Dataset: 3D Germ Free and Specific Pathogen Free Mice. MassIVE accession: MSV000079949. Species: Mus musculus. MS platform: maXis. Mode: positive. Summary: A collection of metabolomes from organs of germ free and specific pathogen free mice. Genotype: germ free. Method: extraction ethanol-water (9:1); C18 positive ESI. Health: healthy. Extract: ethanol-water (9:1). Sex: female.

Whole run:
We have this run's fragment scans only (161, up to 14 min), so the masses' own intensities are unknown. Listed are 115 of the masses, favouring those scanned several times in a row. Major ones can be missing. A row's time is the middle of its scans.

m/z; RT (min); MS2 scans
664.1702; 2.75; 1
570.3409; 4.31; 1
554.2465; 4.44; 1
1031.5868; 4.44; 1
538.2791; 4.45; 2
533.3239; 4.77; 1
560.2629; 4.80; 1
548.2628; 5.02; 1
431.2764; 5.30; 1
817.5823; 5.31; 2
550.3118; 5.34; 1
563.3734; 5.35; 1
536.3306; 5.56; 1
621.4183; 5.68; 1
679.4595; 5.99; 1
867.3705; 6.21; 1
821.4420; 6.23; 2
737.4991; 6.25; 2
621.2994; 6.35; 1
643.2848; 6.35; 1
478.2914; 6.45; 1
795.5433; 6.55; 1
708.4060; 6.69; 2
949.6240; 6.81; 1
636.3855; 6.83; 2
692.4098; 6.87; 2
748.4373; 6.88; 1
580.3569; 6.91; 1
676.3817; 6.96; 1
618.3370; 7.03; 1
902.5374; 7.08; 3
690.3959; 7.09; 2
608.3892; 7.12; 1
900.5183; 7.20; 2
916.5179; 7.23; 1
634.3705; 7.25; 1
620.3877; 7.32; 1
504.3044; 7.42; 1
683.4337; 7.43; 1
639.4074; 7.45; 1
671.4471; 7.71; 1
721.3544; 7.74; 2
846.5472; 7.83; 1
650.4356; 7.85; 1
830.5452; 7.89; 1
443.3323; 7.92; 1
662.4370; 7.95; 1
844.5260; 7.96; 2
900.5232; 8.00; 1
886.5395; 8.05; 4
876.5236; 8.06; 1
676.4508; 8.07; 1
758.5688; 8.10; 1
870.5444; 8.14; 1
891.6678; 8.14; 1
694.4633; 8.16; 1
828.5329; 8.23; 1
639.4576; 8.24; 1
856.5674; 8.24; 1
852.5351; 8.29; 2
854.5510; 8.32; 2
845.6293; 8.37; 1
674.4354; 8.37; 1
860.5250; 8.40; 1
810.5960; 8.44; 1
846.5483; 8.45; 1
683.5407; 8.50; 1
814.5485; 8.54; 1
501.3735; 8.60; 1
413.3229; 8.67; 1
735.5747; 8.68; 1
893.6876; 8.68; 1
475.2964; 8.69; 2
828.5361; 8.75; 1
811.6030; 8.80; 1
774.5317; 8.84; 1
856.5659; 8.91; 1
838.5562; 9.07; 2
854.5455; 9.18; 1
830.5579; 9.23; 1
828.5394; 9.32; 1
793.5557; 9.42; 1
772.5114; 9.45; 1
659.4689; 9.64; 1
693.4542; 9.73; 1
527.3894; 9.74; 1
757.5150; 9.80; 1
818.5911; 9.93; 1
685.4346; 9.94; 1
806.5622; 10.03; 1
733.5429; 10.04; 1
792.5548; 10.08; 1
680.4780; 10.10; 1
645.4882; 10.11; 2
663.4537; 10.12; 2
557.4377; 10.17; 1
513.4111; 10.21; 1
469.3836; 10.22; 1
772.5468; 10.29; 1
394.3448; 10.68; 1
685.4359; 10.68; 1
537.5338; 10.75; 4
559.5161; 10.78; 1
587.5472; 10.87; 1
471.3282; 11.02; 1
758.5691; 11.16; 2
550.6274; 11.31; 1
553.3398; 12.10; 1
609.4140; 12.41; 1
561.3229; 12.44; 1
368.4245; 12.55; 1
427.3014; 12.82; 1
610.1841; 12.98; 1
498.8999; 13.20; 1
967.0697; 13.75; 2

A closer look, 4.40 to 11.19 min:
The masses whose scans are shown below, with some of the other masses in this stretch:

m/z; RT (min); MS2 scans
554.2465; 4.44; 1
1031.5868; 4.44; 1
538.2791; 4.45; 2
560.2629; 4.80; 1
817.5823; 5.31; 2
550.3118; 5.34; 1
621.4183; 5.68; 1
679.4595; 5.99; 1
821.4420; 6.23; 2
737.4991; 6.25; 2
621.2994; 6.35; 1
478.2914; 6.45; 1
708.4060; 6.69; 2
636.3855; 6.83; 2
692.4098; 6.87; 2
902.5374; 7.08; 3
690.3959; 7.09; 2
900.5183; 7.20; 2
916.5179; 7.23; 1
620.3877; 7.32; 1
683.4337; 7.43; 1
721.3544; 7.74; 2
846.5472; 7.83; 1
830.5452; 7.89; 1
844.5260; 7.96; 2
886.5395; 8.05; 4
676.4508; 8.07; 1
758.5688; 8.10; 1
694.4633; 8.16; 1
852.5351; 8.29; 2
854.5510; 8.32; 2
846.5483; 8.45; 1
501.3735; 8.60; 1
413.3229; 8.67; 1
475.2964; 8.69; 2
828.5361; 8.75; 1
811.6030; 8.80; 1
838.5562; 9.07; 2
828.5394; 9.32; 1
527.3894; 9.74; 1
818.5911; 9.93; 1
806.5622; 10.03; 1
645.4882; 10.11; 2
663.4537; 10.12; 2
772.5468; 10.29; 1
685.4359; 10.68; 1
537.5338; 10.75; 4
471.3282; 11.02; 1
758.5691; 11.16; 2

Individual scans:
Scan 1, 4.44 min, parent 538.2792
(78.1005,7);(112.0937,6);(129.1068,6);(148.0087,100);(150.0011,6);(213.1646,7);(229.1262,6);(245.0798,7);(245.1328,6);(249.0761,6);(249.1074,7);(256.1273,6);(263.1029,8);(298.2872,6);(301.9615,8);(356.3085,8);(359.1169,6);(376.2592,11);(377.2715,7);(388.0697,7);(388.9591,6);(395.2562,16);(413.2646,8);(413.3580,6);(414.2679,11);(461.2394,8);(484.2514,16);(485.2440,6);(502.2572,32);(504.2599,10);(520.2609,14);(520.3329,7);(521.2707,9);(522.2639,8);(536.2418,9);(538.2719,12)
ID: Precursor loses 2 H2O to 502.2572. Fragment formulas: 414.2679 C22H40NO4S+, 413.2646 C24H38NaO4+, 377.2715 C20H41O4S+, 359.1169 C16H23O7S+, 229.1262 C12H21O2S+, 213.1646 C16H21+. Likely formula C26H45NO7S ([M+Na]+, ion C26H45NNaO7S+).

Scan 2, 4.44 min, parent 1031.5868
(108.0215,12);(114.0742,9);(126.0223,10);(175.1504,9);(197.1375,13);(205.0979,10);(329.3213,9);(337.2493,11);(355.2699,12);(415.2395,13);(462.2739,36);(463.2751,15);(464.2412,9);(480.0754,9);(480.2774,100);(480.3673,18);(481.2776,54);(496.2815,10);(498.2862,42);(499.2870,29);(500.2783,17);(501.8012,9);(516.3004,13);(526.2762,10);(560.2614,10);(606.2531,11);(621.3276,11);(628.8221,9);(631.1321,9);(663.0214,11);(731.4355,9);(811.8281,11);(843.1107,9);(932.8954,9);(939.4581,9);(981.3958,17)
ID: Assigned ions: 500.2783 C32H38NO4+, 337.2493 C19H33N2O3+. Ion formula C52H91N2O14S2+; adduct and structure open. Confidence 0.96. Likely class: Steroids and steroid derivatives.

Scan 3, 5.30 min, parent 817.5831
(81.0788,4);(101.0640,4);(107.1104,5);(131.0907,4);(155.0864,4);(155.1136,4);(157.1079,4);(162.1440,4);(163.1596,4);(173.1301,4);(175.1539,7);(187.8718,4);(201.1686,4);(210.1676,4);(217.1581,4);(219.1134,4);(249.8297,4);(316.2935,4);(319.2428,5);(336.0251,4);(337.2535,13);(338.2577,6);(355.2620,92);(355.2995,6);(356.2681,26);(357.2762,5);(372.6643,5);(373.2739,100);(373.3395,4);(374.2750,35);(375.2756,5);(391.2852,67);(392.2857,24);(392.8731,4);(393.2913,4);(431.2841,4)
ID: Ion formula C48H81O10+; adduct and structure open. Confidence 1.00. Likely class: Steroids and steroid derivatives.

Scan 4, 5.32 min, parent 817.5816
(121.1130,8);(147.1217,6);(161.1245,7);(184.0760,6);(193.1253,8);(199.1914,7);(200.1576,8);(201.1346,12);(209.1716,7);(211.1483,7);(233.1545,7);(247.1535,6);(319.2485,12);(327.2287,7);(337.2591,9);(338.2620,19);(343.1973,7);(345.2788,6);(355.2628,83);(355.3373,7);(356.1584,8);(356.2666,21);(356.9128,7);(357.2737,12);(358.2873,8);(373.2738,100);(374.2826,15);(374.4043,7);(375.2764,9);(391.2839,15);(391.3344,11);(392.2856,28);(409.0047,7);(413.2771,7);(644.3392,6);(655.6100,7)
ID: Ion formula C48H81O10+; adduct and structure open. Confidence 0.98.

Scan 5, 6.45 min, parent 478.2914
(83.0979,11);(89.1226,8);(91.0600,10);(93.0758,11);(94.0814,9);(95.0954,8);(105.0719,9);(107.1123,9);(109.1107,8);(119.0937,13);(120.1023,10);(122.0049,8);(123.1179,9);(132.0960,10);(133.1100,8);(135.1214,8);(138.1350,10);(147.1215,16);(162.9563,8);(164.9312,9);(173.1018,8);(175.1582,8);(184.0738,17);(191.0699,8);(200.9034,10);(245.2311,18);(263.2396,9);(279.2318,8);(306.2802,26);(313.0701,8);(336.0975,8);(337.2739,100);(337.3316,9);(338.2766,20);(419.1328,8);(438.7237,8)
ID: Ion formula C23H45NO7P+; adduct and structure open. Confidence 0.97. Likely class: Glycerophospholipids.

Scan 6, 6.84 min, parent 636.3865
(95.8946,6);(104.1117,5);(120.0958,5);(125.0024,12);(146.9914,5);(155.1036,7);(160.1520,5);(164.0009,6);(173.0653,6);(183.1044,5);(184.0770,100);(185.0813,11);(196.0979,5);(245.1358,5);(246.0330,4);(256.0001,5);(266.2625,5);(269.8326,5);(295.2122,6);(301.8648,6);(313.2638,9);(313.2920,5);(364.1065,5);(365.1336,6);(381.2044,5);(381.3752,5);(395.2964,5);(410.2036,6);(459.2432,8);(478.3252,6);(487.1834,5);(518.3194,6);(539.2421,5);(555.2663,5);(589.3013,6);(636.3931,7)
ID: Best ion formula, uncertain: C31H59NO10P+.

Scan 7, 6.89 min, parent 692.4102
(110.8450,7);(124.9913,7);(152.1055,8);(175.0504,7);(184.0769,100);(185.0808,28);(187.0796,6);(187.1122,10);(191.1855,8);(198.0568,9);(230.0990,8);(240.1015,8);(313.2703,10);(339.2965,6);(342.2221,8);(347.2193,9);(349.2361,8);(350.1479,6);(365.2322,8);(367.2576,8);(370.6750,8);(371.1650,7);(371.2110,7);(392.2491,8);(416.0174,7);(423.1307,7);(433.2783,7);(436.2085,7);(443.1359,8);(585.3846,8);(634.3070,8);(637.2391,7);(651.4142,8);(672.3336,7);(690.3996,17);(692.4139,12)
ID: Best ion formula, uncertain: C34H63NO11P+. A better scan would help confirm this.

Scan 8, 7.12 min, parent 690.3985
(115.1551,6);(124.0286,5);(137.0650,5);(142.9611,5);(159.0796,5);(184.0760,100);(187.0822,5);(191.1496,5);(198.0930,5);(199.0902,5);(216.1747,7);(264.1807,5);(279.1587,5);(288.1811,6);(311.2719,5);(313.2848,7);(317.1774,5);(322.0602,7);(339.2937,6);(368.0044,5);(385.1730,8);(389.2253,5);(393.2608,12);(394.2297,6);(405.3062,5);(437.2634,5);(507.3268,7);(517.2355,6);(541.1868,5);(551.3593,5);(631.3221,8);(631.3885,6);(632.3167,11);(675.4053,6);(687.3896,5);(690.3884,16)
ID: Tentatively the lipid PC 26:4;O3 (C34H60NO11P, [M+H]+). A better scan would help confirm this. Confidence 0.69.

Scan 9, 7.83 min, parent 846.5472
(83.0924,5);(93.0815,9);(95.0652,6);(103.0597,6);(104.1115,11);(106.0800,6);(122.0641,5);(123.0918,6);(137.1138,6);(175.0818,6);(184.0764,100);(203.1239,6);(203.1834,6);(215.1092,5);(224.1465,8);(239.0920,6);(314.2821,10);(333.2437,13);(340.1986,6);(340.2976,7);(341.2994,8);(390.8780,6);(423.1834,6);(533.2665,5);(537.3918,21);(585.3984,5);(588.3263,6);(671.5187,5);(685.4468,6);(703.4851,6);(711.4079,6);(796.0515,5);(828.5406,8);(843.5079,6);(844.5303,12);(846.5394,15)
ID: Ion formula C44H81NO12P+; adduct and structure open. Confidence 0.92.

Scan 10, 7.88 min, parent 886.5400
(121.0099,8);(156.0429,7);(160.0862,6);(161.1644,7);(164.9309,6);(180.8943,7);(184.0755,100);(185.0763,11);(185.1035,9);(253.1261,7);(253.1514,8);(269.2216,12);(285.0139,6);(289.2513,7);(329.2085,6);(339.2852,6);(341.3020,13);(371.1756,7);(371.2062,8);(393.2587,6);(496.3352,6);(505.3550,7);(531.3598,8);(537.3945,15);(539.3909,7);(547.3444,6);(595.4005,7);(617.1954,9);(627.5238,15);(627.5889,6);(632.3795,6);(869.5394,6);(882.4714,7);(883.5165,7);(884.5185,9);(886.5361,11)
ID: Best ion formula, uncertain: C46H81NO13P+. A better scan would help confirm this. Confidence 0.85.

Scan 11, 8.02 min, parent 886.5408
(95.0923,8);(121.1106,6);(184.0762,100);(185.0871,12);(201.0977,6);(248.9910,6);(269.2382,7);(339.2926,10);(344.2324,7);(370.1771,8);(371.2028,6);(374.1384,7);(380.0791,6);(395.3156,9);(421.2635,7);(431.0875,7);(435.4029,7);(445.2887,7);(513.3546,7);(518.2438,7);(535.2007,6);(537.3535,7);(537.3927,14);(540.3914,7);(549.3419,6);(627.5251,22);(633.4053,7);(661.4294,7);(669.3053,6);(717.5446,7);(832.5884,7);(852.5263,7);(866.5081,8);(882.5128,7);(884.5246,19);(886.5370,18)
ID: Fragments: 540.3914 C30H54NO7+, 395.3156 C24H43O4+, 370.1771 C18H29NO5P+. Best ion formula, uncertain: C46H81NO13P+. Confidence 0.67.
Possible structures for C46H80NO13P [M+H]+ (probability):
  CCCCCC(O)C=CC1C(O)CC(O)C1CC(=O)CCCCC(=O)OCC(COP(=O)([O-])OCC[N+](C)(C)C)OC(=O)CCCCCCCCc1oc(CCC)c(C)c1C: 0.08
  CCCCCC(O)C=CC1OC(O)CC(O)C1CC=CCCCC(=O)OC(COC(=O)CCCCCCCCc1oc(CCC)c(C)c1C)COP(=O)([O-])OCC[N+](C)(C)C: 0.06
  CCCCCC(O)C=CC1C(O)CC(O)C1CC(=O)CCCCC(=O)OC(COC(=O)CCCCCCCCc1oc(CCC)c(C)c1C)COP(=O)([O-])OCC[N+](C)(C)C: 0.06
  CCCCCC(O)C=CC1OC(O)CC(O)C1CC=CCCCC(=O)OCC(COP(=O)([O-])OCC[N+](C)(C)C)OC(=O)CCCCCCCCc1oc(CCC)c(C)c1C: 0.04
  other: 0.76

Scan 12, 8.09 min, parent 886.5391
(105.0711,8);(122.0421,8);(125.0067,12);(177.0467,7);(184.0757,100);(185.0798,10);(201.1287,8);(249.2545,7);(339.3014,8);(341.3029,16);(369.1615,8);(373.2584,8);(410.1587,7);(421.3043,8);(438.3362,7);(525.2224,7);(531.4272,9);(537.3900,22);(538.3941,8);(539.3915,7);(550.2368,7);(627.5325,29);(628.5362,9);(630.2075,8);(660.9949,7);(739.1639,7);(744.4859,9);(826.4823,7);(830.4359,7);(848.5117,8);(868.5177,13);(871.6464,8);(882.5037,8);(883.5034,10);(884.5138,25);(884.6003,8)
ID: Best ion formula, uncertain: C46H81NO13P+. A better scan would help confirm this. Confidence 0.67.

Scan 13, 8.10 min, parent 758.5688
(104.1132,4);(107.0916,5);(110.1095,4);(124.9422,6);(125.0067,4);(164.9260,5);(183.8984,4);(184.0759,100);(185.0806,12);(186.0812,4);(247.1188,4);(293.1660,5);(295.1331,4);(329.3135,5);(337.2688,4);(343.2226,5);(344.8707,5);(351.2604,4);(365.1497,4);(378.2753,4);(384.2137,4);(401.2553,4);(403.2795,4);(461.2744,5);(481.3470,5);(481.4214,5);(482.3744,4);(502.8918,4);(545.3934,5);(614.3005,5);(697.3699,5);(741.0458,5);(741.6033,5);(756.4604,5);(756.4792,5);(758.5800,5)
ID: Likely formula C42H80NO8P ([M+H]+, ion C42H81NO8P+). Confidence 1.00. Likely class: Glycerophospholipids.

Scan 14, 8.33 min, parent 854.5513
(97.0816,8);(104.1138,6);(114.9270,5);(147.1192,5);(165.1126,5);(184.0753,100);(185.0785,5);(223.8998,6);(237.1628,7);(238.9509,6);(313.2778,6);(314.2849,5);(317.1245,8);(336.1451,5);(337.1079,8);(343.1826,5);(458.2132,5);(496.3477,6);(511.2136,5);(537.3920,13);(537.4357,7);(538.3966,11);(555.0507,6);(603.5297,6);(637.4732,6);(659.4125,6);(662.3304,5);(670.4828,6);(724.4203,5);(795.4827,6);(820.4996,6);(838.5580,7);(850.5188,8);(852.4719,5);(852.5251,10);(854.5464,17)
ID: Fragments: 795.4827 C43H72O11P+, 537.4357 C29H61O8+, 337.1079 C20H17O5+, 317.1245 C14H21O8+. Best ion formula, uncertain: C46H81NO11P+. Confidence 0.58.
Possible structures for C46H80NO11P [M+H]+ (probability):
  PC(18:4(6Z,9Z,12Z,15Z)/PGF1alpha), CCC=CCC=CCC=CCC=CCCCCC(=O)OCC(COP(=O)([O-])OCC[N+](C)(C)C)OC(=O)CCCCCCC1C(O)CC(O)C1C=CC(O)CCCCC: 0.10
  CCC=CCC(O)C=CC1C2CC(OO2)C1CC=CCCCC(=O)OC(COC(=O)CCCCCCCC=CCCCCCCCC)COP(=O)([O-])OCC[N+](C)(C)C: 0.04
  other: 0.86

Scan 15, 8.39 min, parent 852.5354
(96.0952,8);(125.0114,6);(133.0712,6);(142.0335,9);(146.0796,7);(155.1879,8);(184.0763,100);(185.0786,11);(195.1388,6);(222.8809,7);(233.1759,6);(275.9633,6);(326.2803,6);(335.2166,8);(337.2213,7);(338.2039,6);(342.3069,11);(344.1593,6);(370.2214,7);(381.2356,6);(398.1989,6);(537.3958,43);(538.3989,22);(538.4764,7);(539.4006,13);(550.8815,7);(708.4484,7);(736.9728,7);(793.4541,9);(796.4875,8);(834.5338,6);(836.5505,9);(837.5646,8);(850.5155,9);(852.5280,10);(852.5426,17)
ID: Best ion formula, uncertain: C46H79NO11P+. Confidence 0.59.
Possible structures for C46H78NO11P [M+H]+ (probability):
  CCC=CCC=CCC=CCC=CCC(O)C(O)CCCC(=O)OC(COC(=O)CCCCCCCCc1oc(CCC)c(C)c1C)COP(=O)([O-])OCC[N+](C)(C)C: 0.10
  CCC=CCC=CCC=CCC=CCC(O)C(O)CCCC(=O)OCC(COP(=O)([O-])OCC[N+](C)(C)C)OC(=O)CCCCCCCCc1oc(CCC)c(C)c1C: 0.09
  other: 0.81

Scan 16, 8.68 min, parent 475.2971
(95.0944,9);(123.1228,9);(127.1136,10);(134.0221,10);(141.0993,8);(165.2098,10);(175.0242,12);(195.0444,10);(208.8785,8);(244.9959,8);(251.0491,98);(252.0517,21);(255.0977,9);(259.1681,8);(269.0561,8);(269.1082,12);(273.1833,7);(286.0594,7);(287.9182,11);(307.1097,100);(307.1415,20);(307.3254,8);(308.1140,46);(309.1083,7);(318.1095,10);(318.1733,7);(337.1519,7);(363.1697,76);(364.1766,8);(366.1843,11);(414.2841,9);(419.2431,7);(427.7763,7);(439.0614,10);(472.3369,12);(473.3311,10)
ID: Best ion formula, uncertain: C28H44O4P+.

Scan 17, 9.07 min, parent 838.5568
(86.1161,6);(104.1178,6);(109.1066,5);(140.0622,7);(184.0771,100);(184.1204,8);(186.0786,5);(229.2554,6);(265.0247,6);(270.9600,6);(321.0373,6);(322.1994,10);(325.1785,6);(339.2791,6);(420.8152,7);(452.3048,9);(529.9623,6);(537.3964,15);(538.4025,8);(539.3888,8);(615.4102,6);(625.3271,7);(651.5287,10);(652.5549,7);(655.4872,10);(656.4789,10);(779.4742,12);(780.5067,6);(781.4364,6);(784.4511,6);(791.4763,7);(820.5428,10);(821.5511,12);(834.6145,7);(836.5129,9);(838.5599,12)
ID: Best ion formula, uncertain: C46H81NO10P+.

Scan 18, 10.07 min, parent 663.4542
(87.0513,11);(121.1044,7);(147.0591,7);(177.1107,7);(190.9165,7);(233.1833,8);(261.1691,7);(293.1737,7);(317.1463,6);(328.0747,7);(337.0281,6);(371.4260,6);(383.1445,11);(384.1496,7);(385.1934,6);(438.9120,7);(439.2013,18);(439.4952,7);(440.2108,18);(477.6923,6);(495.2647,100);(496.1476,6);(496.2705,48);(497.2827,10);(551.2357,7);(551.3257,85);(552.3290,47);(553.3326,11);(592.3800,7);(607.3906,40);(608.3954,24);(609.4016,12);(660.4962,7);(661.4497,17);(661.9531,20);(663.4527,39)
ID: Precursor loses C4H8 to 607.3906. Likely Tris(2,4-di-tert-butylphenyl)phosphate, CC(C)(C)c1ccc(OP(=O)(Oc2ccc(C(C)(C)C)cc2C(C)(C)C)Oc2ccc(C(C)(C)C)cc2C(C)(C)C)c(C(C)(C)C)c1 (C42H63O4P, [M+H]+). Confidence 0.79. Likely class: Organic phosphoric acids and derivatives.
Possible structures for C42H63O4P [M+H]+ (probability):
  Tris(2,4-di-tert-butylphenyl)phosphate, CC(C)(C)c1ccc(OP(=O)(Oc2ccc(C(C)(C)C)cc2C(C)(C)C)Oc2ccc(C(C)(C)C)cc2C(C)(C)C)c(C(C)(C)C)c1: 0.79
  other: 0.21

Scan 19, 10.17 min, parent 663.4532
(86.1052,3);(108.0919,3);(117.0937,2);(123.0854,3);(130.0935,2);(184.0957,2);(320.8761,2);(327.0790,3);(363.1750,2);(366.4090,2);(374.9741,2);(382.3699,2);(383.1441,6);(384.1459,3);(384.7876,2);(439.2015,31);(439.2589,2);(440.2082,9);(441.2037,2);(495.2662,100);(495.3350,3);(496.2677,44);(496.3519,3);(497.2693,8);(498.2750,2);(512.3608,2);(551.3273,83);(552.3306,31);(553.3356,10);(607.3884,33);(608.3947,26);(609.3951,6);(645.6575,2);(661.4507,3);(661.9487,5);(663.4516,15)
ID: Level 2: Tris(2,4-di-tert-butylphenyl)phosphate | C42H63O4P | [M+H]+ | CC(C)(C)c1ccc(OP(=O)(Oc2ccc(C(C)(C)C)cc2C(C)(C)C)Oc2ccc(C(C)(C)C)cc2C(C)(C)C)c(C(C)(C)C)c1. Class: Organic phosphoric acids and derivatives.

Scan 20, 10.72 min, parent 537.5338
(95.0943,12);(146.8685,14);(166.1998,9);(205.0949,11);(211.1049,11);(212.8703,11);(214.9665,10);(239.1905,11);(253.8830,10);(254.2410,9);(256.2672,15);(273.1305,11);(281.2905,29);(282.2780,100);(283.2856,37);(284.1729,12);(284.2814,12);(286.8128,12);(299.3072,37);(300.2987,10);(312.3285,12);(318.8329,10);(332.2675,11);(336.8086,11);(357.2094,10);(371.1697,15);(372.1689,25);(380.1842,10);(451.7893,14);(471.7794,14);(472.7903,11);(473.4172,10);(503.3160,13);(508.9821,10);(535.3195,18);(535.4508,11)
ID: Best ion formula, uncertain: C34H69N2O2+. Much of the strong signal is not assigned to this ion.

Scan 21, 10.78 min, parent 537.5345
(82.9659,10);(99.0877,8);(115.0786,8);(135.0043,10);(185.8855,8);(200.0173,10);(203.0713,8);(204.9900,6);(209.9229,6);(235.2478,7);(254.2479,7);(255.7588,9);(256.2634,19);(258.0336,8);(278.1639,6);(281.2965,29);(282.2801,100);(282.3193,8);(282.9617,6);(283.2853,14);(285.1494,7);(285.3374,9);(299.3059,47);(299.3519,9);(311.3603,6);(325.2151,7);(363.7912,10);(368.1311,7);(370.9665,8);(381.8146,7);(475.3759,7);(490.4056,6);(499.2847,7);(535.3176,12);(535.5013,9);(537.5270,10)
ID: Likely formula C34H68N2O2 ([M+H]+, ion C34H69N2O2+). Confidence 0.71. Likely class: Fatty Acyls.
Possible structures for C34H68N2O2 [M+H]+ (probability):
  N-[2-(hexadecanoylamino)ethyl]hexadecanamide, CCCCCCCCCCCCCCCC(=O)NCCNC(=O)CCCCCCCCCCCCCCC: 0.29
  2-hexyl-N-[2-(2-hexyldecanoylamino)ethyl]decanamide, CCCCCCCCC(CCCCCC)C(=O)NCCNC(=O)C(CCCCCC)CCCCCCCC: 0.05
  other: 0.66

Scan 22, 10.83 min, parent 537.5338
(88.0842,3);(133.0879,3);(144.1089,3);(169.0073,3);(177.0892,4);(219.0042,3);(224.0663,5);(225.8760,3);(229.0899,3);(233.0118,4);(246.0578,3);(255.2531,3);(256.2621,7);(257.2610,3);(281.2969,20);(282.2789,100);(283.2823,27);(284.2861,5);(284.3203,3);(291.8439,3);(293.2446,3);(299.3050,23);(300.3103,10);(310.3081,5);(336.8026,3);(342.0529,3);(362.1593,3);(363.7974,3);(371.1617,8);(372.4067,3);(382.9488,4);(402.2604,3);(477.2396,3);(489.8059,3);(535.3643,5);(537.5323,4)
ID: Best ion formula, uncertain: C34H69N2O2+. A better scan would help confirm this. Confidence 0.83.
Possible structures for C34H68N2O2 [M+H]+ (probability):
  N-[2-(hexadecanoylamino)ethyl]hexadecanamide, CCCCCCCCCCCCCCCC(=O)NCCNC(=O)CCCCCCCCCCCCCCC: 0.22
  2-hexyl-N-[2-(2-hexyldecanoylamino)ethyl]decanamide, CCCCCCCCC(CCCCCC)C(=O)NCCNC(=O)C(CCCCCC)CCCCCCCC: 0.05
  other: 0.73

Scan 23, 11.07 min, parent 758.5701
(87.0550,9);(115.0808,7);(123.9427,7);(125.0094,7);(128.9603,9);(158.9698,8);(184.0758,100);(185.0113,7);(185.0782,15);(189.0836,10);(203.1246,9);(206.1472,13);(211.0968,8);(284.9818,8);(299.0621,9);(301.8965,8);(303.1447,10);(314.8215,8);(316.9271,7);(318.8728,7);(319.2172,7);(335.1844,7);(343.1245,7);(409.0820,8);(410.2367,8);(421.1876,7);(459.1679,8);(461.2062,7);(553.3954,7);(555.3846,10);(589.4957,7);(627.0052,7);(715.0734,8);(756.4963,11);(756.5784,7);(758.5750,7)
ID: Likely formula C42H80NO8P ([M+H]+, ion C42H81NO8P+). Confidence 1.00. Likely class: Glycerophospholipids.

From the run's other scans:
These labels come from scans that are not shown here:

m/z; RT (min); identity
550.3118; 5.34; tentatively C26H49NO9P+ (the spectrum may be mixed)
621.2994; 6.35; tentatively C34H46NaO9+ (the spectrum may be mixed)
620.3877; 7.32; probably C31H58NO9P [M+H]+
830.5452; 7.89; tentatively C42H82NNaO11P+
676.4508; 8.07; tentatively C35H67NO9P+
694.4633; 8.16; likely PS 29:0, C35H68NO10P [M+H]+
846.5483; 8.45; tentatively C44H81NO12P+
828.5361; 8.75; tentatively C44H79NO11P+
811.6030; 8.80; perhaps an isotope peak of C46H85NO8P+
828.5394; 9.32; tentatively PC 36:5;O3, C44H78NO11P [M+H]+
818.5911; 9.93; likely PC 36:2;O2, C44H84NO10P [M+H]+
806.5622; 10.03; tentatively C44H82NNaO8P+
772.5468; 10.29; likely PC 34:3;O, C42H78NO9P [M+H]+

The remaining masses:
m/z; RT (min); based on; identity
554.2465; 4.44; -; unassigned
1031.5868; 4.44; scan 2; C52H91N2O14S2+
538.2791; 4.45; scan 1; probably C26H45NO7S [M+Na]+
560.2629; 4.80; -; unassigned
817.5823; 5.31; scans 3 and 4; C48H81O10+
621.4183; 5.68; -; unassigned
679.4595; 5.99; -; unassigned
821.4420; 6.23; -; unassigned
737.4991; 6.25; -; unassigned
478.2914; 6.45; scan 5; C23H45NO7P+
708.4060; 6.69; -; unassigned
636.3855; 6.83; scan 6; tentatively C31H59NO10P+
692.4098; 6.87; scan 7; tentatively C34H63NO11P+
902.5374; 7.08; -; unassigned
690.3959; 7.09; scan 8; tentatively PC 26:4;O3, C34H60NO11P [M+H]+
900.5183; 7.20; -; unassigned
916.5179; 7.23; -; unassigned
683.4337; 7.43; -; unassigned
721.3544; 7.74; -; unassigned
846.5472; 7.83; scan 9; C44H81NO12P+
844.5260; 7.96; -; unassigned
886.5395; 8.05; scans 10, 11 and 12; tentatively C46H81NO13P+
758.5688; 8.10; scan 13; probably C42H80NO8P [M+H]+
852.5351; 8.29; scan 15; tentatively C46H79NO11P+
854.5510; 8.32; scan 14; tentatively C46H81NO11P+
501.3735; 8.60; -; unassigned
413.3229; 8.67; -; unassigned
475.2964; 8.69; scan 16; tentatively C28H44O4P+
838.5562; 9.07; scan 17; tentatively C46H81NO10P+
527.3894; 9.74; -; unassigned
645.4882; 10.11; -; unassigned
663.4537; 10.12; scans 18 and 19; likely Tris(2,4-di-tert-butylphenyl)phosphate, C42H63O4P [M+H]+, usually a lab contaminant
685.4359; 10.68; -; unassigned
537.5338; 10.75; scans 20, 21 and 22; probably C34H68N2O2 [M+H]+
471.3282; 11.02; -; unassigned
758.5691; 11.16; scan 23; probably C42H80NO8P [M+H]+